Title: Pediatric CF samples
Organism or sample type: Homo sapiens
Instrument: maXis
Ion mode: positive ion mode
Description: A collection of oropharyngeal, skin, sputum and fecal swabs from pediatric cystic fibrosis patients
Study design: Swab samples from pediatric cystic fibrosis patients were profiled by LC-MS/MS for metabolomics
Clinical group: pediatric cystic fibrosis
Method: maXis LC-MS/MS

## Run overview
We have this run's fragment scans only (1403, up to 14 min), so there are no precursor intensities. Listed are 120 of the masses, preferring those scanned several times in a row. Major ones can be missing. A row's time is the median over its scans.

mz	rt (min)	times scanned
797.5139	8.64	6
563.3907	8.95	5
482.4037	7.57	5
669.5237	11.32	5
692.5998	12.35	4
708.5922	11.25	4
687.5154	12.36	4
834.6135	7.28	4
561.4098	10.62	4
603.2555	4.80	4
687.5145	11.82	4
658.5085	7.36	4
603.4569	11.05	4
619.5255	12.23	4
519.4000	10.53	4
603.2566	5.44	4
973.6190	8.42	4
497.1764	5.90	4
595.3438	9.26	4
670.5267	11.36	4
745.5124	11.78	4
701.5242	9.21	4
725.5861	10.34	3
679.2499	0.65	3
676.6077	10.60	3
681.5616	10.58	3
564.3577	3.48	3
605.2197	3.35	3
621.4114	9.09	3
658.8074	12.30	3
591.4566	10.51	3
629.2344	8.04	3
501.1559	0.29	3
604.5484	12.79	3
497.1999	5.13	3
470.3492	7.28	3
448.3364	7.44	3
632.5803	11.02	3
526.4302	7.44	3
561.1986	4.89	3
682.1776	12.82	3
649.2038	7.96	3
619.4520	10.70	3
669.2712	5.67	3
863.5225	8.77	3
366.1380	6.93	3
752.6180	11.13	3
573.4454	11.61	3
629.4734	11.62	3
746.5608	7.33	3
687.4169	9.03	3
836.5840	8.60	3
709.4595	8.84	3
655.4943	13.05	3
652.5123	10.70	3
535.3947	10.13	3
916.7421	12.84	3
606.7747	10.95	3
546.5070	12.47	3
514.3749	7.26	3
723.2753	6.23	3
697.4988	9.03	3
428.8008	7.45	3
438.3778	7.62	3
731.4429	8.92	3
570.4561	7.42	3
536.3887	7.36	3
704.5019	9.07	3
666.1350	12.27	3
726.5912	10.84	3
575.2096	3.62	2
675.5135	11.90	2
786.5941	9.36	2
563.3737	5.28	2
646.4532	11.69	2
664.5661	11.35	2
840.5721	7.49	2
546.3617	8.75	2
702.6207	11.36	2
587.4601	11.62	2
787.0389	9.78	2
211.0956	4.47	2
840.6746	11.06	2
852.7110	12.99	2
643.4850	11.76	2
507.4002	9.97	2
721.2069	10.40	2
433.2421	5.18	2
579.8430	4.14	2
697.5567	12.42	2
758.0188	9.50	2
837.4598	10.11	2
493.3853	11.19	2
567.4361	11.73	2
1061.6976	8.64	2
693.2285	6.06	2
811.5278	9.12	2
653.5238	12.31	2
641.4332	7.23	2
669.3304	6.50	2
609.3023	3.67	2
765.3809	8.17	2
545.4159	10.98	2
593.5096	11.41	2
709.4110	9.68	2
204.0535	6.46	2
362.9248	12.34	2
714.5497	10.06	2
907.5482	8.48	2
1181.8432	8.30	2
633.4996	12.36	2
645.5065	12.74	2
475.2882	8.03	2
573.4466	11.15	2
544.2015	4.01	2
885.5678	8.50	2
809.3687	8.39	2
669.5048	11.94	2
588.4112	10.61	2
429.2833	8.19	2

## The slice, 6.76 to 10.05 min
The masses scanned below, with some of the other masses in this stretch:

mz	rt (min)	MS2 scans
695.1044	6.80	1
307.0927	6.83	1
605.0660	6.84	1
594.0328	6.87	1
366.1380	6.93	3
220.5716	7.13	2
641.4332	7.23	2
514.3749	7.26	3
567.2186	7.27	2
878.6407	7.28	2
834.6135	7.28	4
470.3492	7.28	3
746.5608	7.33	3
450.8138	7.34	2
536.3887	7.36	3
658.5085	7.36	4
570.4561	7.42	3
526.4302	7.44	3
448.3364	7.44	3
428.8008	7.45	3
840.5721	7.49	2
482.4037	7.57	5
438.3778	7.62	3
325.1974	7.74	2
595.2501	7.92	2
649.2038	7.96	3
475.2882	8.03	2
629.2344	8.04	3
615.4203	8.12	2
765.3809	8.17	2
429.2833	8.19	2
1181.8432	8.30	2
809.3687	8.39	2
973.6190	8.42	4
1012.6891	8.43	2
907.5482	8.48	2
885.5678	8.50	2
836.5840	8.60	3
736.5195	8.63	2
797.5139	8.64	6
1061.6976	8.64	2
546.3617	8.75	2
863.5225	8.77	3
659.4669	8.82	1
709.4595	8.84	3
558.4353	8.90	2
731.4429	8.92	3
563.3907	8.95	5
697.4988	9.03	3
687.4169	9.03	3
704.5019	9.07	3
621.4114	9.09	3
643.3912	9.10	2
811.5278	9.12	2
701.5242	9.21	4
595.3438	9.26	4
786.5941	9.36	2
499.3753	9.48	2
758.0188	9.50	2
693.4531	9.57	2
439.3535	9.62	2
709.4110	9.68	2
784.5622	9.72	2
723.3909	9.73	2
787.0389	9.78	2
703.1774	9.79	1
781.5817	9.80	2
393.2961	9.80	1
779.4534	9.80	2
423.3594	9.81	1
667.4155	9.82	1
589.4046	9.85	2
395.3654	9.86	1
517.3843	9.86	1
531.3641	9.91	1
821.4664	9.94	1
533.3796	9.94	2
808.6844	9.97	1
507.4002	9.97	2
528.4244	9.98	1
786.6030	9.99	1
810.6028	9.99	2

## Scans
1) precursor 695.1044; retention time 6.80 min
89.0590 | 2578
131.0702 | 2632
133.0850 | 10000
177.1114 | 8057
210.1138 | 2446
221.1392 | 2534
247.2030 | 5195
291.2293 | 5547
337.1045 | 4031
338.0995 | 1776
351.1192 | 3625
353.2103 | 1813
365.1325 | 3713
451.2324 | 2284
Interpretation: Small ions: 131.0702 C6H11O3+, 89.0590 C4H9O2+. Commonly read as 89.0590 (polyethylene glycol unit), though other structures fit. Formula: undetermined. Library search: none.

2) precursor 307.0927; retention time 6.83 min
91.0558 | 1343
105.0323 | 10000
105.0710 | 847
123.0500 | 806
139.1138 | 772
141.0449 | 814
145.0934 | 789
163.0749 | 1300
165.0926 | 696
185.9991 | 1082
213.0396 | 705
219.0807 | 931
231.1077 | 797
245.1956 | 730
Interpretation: Ion C17H16NaO4+, likely [M+Na]+ of C17H16O4; structure open. Confidence 0.79. Likely class: Benzene and substituted derivatives.
Structure candidates for C17H16O4 [M+Na]+, most likely first: CC(COC(=O)c1ccccc1)OC(=O)c1ccccc1, p=46% | not listed, p=54%

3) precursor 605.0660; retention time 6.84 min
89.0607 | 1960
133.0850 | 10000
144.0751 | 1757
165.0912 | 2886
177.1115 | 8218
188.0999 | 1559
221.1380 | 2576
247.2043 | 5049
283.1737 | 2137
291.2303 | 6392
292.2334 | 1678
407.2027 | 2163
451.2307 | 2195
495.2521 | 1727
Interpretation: Small ions: 165.0912 C10H13O2+. Formula: undetermined. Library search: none.

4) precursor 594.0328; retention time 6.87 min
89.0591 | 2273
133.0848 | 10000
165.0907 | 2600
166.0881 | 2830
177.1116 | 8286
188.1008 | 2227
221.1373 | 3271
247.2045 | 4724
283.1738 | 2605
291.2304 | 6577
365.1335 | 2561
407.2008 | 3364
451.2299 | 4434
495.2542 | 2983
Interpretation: Small ions: 89.0591 C4H9O2+. Commonly read as 89.0591 (polyethylene glycol unit), though other structures fit. Formula: undetermined. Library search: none.

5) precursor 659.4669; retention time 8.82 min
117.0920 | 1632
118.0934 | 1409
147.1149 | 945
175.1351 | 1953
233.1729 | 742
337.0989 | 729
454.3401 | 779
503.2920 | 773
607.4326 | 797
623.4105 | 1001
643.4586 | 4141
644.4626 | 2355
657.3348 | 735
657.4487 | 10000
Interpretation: Formula: undetermined. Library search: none.

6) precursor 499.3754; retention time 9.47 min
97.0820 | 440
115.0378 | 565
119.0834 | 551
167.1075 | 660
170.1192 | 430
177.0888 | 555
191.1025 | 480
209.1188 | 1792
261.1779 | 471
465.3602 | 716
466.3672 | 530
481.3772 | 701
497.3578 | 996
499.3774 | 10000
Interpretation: Ion formula probably C30H52NaO4+.

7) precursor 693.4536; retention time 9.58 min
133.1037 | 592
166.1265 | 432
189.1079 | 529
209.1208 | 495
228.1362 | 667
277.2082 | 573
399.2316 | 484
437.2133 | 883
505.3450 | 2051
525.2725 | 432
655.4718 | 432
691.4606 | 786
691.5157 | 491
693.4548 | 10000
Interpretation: Ion formula probably C37H66NaO10+. Another ion of the same compound would help confirm this.

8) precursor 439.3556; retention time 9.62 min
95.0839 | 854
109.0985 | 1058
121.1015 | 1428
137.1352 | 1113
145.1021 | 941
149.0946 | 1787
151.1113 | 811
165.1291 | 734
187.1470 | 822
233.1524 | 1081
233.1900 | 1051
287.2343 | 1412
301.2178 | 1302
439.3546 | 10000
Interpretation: Ion formula C30H47O2+; adduct and structure open. This scan alone may not settle the call.

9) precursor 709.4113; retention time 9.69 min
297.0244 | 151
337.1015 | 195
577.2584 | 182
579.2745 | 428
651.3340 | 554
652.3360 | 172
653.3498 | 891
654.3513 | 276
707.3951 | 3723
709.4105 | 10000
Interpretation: Mass differences fit C4H8 to 653.3498. Formula: undetermined. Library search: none.

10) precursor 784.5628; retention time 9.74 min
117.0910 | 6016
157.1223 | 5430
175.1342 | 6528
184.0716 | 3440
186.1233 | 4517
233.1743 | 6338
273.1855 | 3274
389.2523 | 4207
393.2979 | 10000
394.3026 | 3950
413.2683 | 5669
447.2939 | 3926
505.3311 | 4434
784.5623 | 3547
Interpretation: Small ions: 157.1223 C9H17O2+, 117.0910 C6H13O2+. Formula: undetermined. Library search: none.

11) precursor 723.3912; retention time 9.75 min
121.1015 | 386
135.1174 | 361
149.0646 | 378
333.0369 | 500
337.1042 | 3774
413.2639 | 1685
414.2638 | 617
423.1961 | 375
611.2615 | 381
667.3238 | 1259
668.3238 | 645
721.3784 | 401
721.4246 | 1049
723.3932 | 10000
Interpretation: Small ions: 121.1015 C9H13+. Formula: undetermined. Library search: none.

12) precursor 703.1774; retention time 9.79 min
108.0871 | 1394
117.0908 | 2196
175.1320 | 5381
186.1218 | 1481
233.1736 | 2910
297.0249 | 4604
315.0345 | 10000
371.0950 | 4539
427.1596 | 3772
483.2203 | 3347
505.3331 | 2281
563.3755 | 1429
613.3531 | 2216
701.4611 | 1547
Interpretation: Small ions: 117.0908 C6H13O2+. Formula: undetermined. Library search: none.

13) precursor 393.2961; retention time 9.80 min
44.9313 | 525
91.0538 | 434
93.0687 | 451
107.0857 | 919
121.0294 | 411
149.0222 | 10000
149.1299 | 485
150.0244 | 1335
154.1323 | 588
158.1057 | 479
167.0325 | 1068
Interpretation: Ion formula C22H42NaO4+; adduct and structure open. This scan alone may not settle the call.

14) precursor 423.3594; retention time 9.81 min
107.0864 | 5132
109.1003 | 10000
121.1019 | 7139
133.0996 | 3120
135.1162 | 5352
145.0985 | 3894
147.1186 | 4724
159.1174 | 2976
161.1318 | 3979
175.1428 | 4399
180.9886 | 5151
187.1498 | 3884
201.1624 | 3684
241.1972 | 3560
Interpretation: Ion formula probably C30H47O+.

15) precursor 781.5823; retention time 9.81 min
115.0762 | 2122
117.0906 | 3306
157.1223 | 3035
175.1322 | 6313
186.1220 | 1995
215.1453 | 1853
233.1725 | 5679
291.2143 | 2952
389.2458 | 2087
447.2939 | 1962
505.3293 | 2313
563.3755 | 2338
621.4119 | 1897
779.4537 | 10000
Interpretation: Small ions: 157.1223 C9H17O2+. Formula: undetermined. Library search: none.

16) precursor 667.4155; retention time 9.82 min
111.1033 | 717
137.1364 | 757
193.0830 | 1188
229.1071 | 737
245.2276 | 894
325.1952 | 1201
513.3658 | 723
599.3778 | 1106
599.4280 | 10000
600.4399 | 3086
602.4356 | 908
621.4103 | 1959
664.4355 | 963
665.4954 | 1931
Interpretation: Mass differences fit CH2O2 to 621.4103. Ion formula probably C38H60NaO8+. This scan alone may not settle the call. Confidence 0.79.

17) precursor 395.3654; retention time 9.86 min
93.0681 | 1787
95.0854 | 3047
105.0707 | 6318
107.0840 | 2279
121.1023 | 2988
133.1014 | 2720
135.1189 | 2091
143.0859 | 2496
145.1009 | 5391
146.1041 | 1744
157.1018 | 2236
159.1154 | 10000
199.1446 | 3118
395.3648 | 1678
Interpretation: Ion formula C29H47+; adduct and structure open. This scan alone may not settle the call. Confidence 0.94.

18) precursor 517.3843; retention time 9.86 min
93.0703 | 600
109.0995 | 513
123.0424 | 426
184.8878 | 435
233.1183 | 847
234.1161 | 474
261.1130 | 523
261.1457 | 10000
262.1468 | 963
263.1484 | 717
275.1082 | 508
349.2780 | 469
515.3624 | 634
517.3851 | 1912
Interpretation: Ion formula probably C30H54NaO5+. Confidence 0.54.

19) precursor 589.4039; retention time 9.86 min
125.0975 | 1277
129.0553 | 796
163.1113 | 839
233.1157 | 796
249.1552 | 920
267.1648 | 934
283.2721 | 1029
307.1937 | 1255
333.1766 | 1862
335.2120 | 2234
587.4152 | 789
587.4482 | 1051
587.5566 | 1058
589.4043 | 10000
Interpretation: Small ions: 163.1113 C11H15O+. Formula: undetermined. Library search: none.

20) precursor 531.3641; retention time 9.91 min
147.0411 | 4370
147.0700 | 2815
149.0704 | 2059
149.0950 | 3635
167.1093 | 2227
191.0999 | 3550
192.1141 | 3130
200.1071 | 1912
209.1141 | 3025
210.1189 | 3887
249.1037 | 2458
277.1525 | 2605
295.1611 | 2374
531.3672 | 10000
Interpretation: Ion formula probably C30H52NaO6+. This scan alone may not settle the call.

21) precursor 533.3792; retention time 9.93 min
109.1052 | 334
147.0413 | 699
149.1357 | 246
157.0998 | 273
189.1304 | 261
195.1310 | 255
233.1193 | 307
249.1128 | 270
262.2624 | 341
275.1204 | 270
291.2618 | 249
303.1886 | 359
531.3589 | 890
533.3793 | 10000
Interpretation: Ion formula probably C30H54NaO6+. This scan alone may not settle the call.

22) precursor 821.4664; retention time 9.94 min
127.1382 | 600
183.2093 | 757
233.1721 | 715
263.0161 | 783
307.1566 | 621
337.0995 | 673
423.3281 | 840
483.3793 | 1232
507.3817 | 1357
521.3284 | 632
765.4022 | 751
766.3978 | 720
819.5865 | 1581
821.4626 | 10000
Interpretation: Mass differences fit C4H8 to 765.4022. Ion formula probably C42H70NaO14+. This scan alone may not settle the call.

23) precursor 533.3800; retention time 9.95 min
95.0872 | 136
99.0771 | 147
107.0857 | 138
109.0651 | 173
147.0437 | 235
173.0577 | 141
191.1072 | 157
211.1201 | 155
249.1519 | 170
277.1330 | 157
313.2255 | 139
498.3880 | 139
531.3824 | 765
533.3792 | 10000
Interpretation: Ion formula probably C30H54NaO6+. This scan alone may not settle the call.

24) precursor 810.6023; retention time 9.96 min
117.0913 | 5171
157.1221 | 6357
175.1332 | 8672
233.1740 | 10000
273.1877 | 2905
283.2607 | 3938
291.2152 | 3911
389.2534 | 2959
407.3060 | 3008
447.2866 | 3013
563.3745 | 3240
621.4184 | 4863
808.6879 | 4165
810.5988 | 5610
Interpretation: Small ions: 157.1221 C9H17O2+, 117.0913 C6H13O2+. Formula: undetermined. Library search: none.

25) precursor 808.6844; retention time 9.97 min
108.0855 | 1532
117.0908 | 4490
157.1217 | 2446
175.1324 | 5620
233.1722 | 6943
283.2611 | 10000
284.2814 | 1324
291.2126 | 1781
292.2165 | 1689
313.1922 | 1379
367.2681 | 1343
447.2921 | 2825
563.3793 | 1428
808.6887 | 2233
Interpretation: Tentatively CCCCCCCCCCCCCCCC(=O)OCCOCCOCCOCCOCCOCCOCCOCCOCCCCCCCCCCCCC or a related isomer (C45H90O10, [M+NH4]+). This scan alone may not settle the call. Confidence 0.58.

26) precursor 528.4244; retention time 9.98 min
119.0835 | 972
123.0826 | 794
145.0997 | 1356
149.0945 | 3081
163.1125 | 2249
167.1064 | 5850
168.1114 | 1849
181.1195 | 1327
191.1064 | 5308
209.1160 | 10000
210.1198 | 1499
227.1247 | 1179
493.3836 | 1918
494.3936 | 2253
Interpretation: Ion formula probably C30H58NO6+. This scan alone may not settle the call. Confidence 0.80.

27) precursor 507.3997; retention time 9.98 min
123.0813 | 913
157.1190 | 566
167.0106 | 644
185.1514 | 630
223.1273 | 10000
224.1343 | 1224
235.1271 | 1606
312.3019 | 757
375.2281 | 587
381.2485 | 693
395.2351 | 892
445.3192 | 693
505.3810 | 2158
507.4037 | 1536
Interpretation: Ion formula probably C29H56NaO5+. This scan alone may not settle the call. Much of the strong signal is not assigned to this ion.

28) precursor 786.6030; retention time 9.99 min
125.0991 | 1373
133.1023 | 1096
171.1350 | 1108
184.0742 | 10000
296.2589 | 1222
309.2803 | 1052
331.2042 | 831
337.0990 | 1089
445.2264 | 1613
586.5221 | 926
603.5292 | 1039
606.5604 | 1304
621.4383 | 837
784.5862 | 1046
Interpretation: Ion formula C44H85NO8P+; adduct and structure open. Confidence 0.94. Likely class: Glycerophospholipids. This scan alone may not settle the call.

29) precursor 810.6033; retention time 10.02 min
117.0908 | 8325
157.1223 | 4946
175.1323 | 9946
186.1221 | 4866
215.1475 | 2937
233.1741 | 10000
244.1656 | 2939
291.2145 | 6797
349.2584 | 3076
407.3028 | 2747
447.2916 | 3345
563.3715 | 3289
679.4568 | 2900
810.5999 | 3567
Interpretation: Small ions: 157.1223 C9H17O2+, 117.0908 C6H13O2+. Formula: undetermined. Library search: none.

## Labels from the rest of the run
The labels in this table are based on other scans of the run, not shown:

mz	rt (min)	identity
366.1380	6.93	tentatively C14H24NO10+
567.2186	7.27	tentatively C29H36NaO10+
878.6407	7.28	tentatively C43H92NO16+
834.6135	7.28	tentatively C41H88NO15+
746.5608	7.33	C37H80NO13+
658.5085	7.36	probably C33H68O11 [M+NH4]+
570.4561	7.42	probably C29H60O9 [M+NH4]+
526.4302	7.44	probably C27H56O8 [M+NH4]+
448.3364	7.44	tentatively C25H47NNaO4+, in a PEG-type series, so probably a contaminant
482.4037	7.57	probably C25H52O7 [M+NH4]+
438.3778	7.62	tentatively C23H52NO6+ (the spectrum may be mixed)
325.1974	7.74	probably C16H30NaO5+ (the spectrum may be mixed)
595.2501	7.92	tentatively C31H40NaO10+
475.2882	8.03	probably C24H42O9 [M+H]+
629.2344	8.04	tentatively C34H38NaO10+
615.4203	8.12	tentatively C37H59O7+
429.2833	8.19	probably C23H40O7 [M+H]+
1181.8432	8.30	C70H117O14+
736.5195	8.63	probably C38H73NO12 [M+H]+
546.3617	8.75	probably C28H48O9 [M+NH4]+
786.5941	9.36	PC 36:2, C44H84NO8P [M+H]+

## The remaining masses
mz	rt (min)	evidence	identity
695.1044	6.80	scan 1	unassigned
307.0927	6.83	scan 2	probably C17H16O4 [M+Na]+
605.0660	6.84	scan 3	unassigned
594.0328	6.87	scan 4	unassigned
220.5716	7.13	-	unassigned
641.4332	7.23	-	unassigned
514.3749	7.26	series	likely an ethoxylated polymer, one of a series with steps of C2H4O
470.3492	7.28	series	likely an ethoxylated polymer, one of a series with steps of C2H4O
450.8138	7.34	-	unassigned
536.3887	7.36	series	likely an ethoxylated polymer, one of a series with steps of C2H4O
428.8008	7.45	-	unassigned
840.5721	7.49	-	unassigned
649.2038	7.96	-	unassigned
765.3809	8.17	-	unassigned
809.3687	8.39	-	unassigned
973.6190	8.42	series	likely an ethoxylated polymer, one of a series with steps of C2H4O
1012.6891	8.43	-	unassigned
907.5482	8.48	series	likely an ethoxylated polymer, one of a series with steps of C2H4O
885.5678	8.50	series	likely an ethoxylated polymer, one of a series with steps of C2H4O
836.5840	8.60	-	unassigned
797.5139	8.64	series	likely an ethoxylated polymer, one of a series with steps of C2H4O
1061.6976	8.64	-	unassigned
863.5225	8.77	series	likely an ethoxylated polymer, one of a series with steps of C2H4O
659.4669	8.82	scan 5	unassigned
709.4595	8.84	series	likely an ethoxylated polymer, one of a series with steps of C2H4O
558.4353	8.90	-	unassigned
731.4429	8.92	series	likely an ethoxylated polymer, one of a series with steps of C2H4O
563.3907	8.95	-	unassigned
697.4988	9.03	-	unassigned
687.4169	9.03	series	likely an ethoxylated polymer, one of a series with steps of C2H4O
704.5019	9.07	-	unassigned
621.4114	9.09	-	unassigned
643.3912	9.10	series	likely an ethoxylated polymer, one of a series with steps of C2H4O
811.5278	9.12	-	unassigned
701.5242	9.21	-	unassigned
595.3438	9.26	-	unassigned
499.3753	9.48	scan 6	tentatively C30H52NaO4+
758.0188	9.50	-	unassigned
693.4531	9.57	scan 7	tentatively C37H66NaO10+
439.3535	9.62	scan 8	probably C30H47O2+
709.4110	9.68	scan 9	unassigned
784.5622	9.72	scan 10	unassigned
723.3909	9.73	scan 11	unassigned
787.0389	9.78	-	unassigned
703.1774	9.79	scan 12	unassigned
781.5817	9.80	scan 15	unassigned
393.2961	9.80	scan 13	probably C22H42NaO4+
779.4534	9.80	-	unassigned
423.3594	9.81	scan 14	tentatively C30H47O+
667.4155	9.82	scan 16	tentatively C38H60NaO8+
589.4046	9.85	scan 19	unassigned
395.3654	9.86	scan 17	probably C29H47+
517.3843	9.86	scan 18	tentatively C30H54NaO5+
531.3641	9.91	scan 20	tentatively C30H52NaO6+
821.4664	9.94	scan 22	tentatively C42H70NaO14+
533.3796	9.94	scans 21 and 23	tentatively C30H54NaO6+
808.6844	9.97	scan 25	tentatively CCCCCCCCCCCCCCCC(=O)OCCOCCOCCOCCOCCOCCOCCOCCOCCCCCCCCCCCCC or an isomer, C45H90O10 [M+NH4]+, usually a lab contaminant
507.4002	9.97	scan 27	tentatively C29H56NaO5+ (the spectrum may be mixed)
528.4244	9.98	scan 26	tentatively C30H58NO6+
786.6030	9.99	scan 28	probably C44H85NO8P+
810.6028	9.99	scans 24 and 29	unassigned